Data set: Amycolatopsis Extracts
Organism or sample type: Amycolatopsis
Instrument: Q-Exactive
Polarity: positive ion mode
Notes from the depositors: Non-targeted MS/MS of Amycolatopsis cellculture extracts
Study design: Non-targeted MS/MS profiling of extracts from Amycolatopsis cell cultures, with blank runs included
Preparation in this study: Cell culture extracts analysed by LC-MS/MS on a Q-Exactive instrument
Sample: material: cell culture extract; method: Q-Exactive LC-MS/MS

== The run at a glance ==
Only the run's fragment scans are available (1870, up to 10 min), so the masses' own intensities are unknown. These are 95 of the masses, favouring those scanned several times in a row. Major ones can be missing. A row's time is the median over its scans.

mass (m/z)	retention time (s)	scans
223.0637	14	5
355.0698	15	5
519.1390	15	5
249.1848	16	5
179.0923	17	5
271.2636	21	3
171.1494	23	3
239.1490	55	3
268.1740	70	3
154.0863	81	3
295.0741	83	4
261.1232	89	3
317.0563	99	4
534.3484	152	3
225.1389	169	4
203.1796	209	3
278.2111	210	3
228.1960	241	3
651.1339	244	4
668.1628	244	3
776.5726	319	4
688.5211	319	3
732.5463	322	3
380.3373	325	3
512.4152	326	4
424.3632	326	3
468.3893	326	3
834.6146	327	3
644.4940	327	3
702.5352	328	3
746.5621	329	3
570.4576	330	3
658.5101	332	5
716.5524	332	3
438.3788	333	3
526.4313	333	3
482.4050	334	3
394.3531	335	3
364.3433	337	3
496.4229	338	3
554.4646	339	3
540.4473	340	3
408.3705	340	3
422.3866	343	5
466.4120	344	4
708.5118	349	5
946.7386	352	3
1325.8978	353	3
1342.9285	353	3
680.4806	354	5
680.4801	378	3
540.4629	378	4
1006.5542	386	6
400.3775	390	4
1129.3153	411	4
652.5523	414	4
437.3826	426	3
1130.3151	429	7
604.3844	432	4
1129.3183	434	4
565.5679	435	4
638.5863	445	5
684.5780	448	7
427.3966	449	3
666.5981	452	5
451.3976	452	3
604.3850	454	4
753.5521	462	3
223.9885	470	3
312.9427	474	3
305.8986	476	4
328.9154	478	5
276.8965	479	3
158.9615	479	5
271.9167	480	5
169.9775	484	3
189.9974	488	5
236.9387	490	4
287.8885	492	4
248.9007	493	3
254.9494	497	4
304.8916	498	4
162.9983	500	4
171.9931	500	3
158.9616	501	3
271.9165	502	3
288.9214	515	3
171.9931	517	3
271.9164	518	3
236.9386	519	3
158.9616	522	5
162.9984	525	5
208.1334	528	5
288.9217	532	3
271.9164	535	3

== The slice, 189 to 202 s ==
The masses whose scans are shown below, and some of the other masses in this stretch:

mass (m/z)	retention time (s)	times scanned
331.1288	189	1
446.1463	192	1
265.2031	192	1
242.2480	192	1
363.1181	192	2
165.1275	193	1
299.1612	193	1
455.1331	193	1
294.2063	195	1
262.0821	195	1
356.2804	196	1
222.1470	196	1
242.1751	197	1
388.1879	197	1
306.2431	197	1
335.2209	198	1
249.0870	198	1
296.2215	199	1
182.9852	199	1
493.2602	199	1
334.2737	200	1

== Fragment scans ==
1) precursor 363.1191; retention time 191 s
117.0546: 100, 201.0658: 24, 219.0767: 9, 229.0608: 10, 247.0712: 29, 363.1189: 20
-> Precursor loses C6H10O5 to 201.0658. Ranked ion formulas (unconfirmed): C17H19N2O7+, score 0.77. The first would be C17H18N2O7 as [M+H]+. Under C17H19N2O7+: peaks explained: 247.0712 C12H11N2O4+, 229.0608 C12H9N2O3+, 219.0767 C11H11N2O3+, 201.0658 C11H9N2O2+, 117.0546 C5H9O3+.

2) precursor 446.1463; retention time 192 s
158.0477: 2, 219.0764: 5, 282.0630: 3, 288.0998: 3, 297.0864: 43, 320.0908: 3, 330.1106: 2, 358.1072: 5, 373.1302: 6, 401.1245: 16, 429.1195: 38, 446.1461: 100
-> Precursor loses NH3 to 429.1195, CH3NO to 401.1245. Ranked ion formulas (unconfirmed): C21H25N3O6P+, score 0.38; C22H25ClN3O5+, score 0.10.

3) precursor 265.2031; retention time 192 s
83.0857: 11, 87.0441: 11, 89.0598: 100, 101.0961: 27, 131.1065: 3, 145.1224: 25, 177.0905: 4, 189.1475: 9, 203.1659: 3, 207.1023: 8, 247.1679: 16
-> Ion C13H29O5+, likely [M+H]+ of C13H28O5; structure open. Likely class: Organooxygen compounds.
Annotated peaks:
  145.1224 C8H17O2+
  101.0961 C6H13O+
  89.0598 C4H9O2+
  87.0441 C4H7O2+
  83.0857 C6H11+
Chance of each structure for C13H28O5 [M+H]+:
  1-[2-[2-(2-butoxyethoxy)ethoxy]ethoxy]propan-2-ol, CCCCOCCOCCOCCOCC(C)O: 0.23
  3-[2-[2-(2-butoxyethoxy)ethoxy]ethoxy]propan-1-ol, CCCCOCCOCCOCCOCCCO (in silico): 0.05
  something else: 0.72

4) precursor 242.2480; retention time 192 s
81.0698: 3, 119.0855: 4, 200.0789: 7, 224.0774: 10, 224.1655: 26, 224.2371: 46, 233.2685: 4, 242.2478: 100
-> Composition C15H32NO+; not identified further.
Annotated peaks:
  242.2478 C15H32NO+ (precursor)
  224.2371 C15H30N+ (H2O lost)
  81.0698 C6H9+
Chance of each structure for C15H31NO [M+H]+:
  octapinol, CCCC(CCC)CC1CCN(CCO)CC1: 0.07
  CCCCC1CCCC(CC(O)CCC)N1C (in silico): 0.04
  something else: 0.89

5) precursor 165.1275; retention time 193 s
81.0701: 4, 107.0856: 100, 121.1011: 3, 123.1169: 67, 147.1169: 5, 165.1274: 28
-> Composition C11H17O+; not identified further.
Annotated peaks:
  165.1274 C11H17O+ (precursor)
  147.1169 C11H15+ (H2O lost)
  123.1169 C9H15+ (C2H2O lost)
  107.0856 C8H11+ (C3H6O lost)
  81.0701 C6H9+ (C5H8O lost)

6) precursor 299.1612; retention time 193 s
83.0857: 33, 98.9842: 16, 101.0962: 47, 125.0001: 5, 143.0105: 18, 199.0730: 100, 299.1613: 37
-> C12H27O6P, [M+H]+: Bis(2-butoxyethyl) hydrogen phosphate or an isomer (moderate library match). C(CCC)OCCOP(=O)(O)OCCOCCCC.
Annotated peaks:
  299.1613 C12H28O6P+ (precursor)
  199.0730 C6H16O5P+
  143.0105 C2H8O5P+
  101.0962 C6H13O+
  98.9842 H4O4P+
  83.0857 C6H11+

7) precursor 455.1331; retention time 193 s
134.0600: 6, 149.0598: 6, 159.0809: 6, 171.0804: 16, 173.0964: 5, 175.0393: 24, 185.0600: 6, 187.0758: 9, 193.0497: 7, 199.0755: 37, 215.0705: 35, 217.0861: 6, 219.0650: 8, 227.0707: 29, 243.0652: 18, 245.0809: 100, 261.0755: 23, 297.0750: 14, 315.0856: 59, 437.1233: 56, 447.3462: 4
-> Tentative composition C24H23O9+.
Annotated peaks:
  437.1233 C24H21O8+ (H2O lost)
  315.0856 C17H15O6+
  297.0750 C17H13O5+
  261.0755 C14H13O5+
  245.0809 C14H13O4+
  243.0652 C14H11O4+
  227.0707 C14H11O3+
  219.0650 C12H11O4+
  217.0861 C13H13O3+
  215.0705 C13H11O3+
  199.0755 C13H11O2+
  193.0497 C10H9O4+
  187.0758 C12H11O2+
  185.0600 C12H9O2+
  175.0393 C10H7O3+
  173.0964 C12H13O+
  171.0804 C12H11O+
  159.0809 C11H11O+
  149.0598 C9H9O2+

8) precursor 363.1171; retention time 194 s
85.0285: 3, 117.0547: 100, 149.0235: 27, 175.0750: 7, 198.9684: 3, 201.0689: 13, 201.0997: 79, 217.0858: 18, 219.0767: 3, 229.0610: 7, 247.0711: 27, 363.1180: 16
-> Small ions: 117.0547 C5H9O3+. Ranked ion formulas (unconfirmed): C17H19N2O7+, score 0.14.

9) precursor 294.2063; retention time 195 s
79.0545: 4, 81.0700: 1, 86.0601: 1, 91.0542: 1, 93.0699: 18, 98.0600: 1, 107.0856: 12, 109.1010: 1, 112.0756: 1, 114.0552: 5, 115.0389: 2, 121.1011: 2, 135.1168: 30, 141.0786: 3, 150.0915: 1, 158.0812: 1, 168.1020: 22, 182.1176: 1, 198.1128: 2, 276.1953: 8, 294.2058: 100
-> Composition C17H28NO3+; not identified further.
Annotated peaks:
  294.2058 C17H28NO3+ (precursor)
  276.1953 C17H26NO2+ (H2O lost)
  198.1128 C10H16NO3+ (C7H12 lost)
  168.1020 C9H14NO2+
  158.0812 C7H12NO3+
  135.1168 C10H15+
  121.1011 C9H13+
  115.0389 C5H7O3+
  114.0552 C5H8NO2+
  112.0756 C6H10NO+
  107.0856 C8H11+
  98.0600 C5H8NO+
  93.0699 C7H9+
  91.0542 C7H7+
  81.0700 C6H9+
  79.0545 C6H7+

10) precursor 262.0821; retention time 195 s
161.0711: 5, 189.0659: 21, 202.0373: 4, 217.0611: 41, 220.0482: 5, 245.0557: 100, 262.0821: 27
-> Ion C12H12N3O4+, likely [M+H]+ of C12H11N3O4; structure open.
Annotated peaks:
  262.0821 C12H12N3O4+ (precursor)
  245.0557 C12H9N2O4+ (NH3 lost)
  217.0611 C11H9N2O3+ (CH3NO lost)
  189.0659 C10H9N2O2+ (C2H3NO2 lost)
  161.0711 C9H9N2O+
Chance of each structure for C12H11N3O4 [M+H]+:
  COc1cc(C(N)=O)nc(-c2ncccc2O)c1O (in silico): 0.14
  something else: 0.86

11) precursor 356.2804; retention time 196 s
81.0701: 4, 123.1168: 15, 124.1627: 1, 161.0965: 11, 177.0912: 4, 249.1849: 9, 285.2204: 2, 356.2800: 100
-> Ranked ion formulas (unconfirmed): C20H38NO4+, score 0.74. Under C20H38NO4+: assigned product ions: 285.2204 C20H29O+, 177.0912 C11H13O2+, 161.0965 C11H13O+, 123.1168 C9H15+, 81.0701 C6H9+.

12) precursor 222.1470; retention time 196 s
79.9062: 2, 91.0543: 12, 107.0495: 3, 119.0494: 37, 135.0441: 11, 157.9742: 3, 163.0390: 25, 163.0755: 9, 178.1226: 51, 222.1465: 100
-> Tentative composition C11H21NNaO2+.

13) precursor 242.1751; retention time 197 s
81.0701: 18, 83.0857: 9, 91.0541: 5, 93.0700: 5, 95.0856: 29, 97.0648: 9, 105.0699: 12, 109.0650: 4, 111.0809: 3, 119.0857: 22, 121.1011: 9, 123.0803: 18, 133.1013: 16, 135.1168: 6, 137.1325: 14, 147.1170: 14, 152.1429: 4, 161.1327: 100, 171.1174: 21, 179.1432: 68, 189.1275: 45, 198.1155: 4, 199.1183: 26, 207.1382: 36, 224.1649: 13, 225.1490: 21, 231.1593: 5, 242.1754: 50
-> Composition C13H24NO3+; not identified further.
Annotated peaks:
  242.1754 C13H24NO3+ (precursor)
  225.1490 C13H21O3+ (NH3 lost)
  224.1649 C13H22NO2+ (H2O lost)
  207.1382 C13H19O2+ (H2O + NH3 lost)
  189.1275 C13H17O+ (2 H2O + NH3 lost)
  179.1432 C12H19O+ (CH5NO2 lost)
  171.1174 C13H15+
  161.1327 C12H17+
  147.1170 C11H15+
  137.1325 C10H17+
  135.1168 C10H15+
  133.1013 C10H13+
  123.0803 C8H11O+
  121.1011 C9H13+
  119.0857 C9H11+
  109.0650 C7H9O+
  105.0699 C8H9+
  97.0648 C6H9O+
  95.0856 C7H11+
  93.0700 C7H9+
  91.0541 C7H7+
  83.0857 C6H11+
  81.0701 C6H9+

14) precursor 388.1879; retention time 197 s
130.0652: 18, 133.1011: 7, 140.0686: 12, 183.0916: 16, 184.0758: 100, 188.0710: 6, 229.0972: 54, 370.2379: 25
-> Small ions: 133.1011 C10H13+, 130.0652 C9H8N+. Often a marker: 130.0652 (indole methylene); isomers are possible.

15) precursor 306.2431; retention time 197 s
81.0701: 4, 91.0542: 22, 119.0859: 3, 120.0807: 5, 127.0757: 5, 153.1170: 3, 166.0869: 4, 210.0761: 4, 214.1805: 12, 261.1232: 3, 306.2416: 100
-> Ion C19H32NO2+, likely [M]+ of C19H32NO2; structure open.
Annotated peaks:
  306.2416 C19H32NO2+ (precursor)
  214.1805 C12H24NO2+ (C7H8 lost)
  166.0869 C9H12NO2+
  127.0757 C7H11O2+
  120.0807 C8H10N+
  119.0859 C9H11+
  91.0542 C7H7+
  81.0701 C6H9+
Chance of each structure:
  C[N+](C)(CCCCCCCCCC(=O)O)Cc1ccccc1 as [M]+ (in silico): 0.16
  O=C(O)CCCCCCCCCCCNCc1ccccc1 as [M+H]+ (in silico): 0.03
  something else: 0.81

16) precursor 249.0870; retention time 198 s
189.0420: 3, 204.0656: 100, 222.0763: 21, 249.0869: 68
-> Ion C12H13N2O4+, likely [M+H]+ of C12H12N2O4; structure open.
Annotated peaks:
  249.0869 C12H13N2O4+ (precursor)
  222.0763 C11H12NO4+ (HCN lost)
  204.0656 C11H10NO3+ (CH3NO lost)

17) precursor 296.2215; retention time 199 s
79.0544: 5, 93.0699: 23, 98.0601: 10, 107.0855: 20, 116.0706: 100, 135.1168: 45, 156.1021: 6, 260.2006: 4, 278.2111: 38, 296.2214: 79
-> Ion C17H30NO3+, likely [M+H]+ of C17H29NO3; structure open.
Annotated peaks:
  296.2214 C17H30NO3+ (precursor)
  278.2111 C17H28NO2+ (H2O lost)
  156.1021 C8H14NO2+
  135.1168 C10H15+
  116.0706 C5H10NO2+
  107.0855 C8H11+
  98.0601 C5H8NO+
  93.0699 C7H9+
  79.0544 C6H7+

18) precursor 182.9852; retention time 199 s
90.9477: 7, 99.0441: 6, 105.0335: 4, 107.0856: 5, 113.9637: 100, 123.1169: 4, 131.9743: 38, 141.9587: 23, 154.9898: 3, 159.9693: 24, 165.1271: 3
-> Reads as inorganic or metal-containing ion.

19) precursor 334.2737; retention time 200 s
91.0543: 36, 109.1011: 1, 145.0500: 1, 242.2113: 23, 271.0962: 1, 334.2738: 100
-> Ion C21H36NO2+, likely [M]+ of C21H36NO2; structure open. Likely class: Benzene and substituted derivatives.
Annotated peaks:
  334.2738 C21H36NO2+ (precursor)
  242.2113 C14H28NO2+ (C7H8 lost)
  109.1011 C8H13+
  91.0543 C7H7+
Chance of each structure for C21H36NO2 [M]+:
  C[N+](C)(CCCCCCCCCCCC(=O)O)Cc1ccccc1 (in silico): 0.20
  something else: 0.80

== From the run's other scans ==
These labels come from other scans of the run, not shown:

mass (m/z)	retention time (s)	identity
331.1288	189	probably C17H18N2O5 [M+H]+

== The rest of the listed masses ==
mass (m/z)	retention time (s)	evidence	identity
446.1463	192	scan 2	no label
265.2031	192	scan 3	probably C13H28O5 [M+H]+
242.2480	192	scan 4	C15H32NO+
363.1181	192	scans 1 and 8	no label
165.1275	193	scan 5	C11H17O+
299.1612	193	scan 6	tentatively Bis(2-butoxyethyl) hydrogen phosphate or an isomer, C12H27O6P [M+H]+, usually a lab contaminant
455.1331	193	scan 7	tentatively C24H23O9+
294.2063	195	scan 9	C17H28NO3+
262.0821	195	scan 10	probably C12H11N3O4 [M+H]+
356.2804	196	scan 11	no label
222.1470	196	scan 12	tentatively C11H21NNaO2+
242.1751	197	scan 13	C13H24NO3+
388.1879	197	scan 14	no label
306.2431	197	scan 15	probably C19H32NO2 [M]+
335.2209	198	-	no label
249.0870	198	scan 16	probably C12H12N2O4 [M+H]+
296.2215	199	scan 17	probably C17H29NO3 [M+H]+
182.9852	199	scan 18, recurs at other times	probably an inorganic or metal-containing ion (perhaps background, or a peak's tail)
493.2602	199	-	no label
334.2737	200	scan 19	probably C21H36NO2 [M]+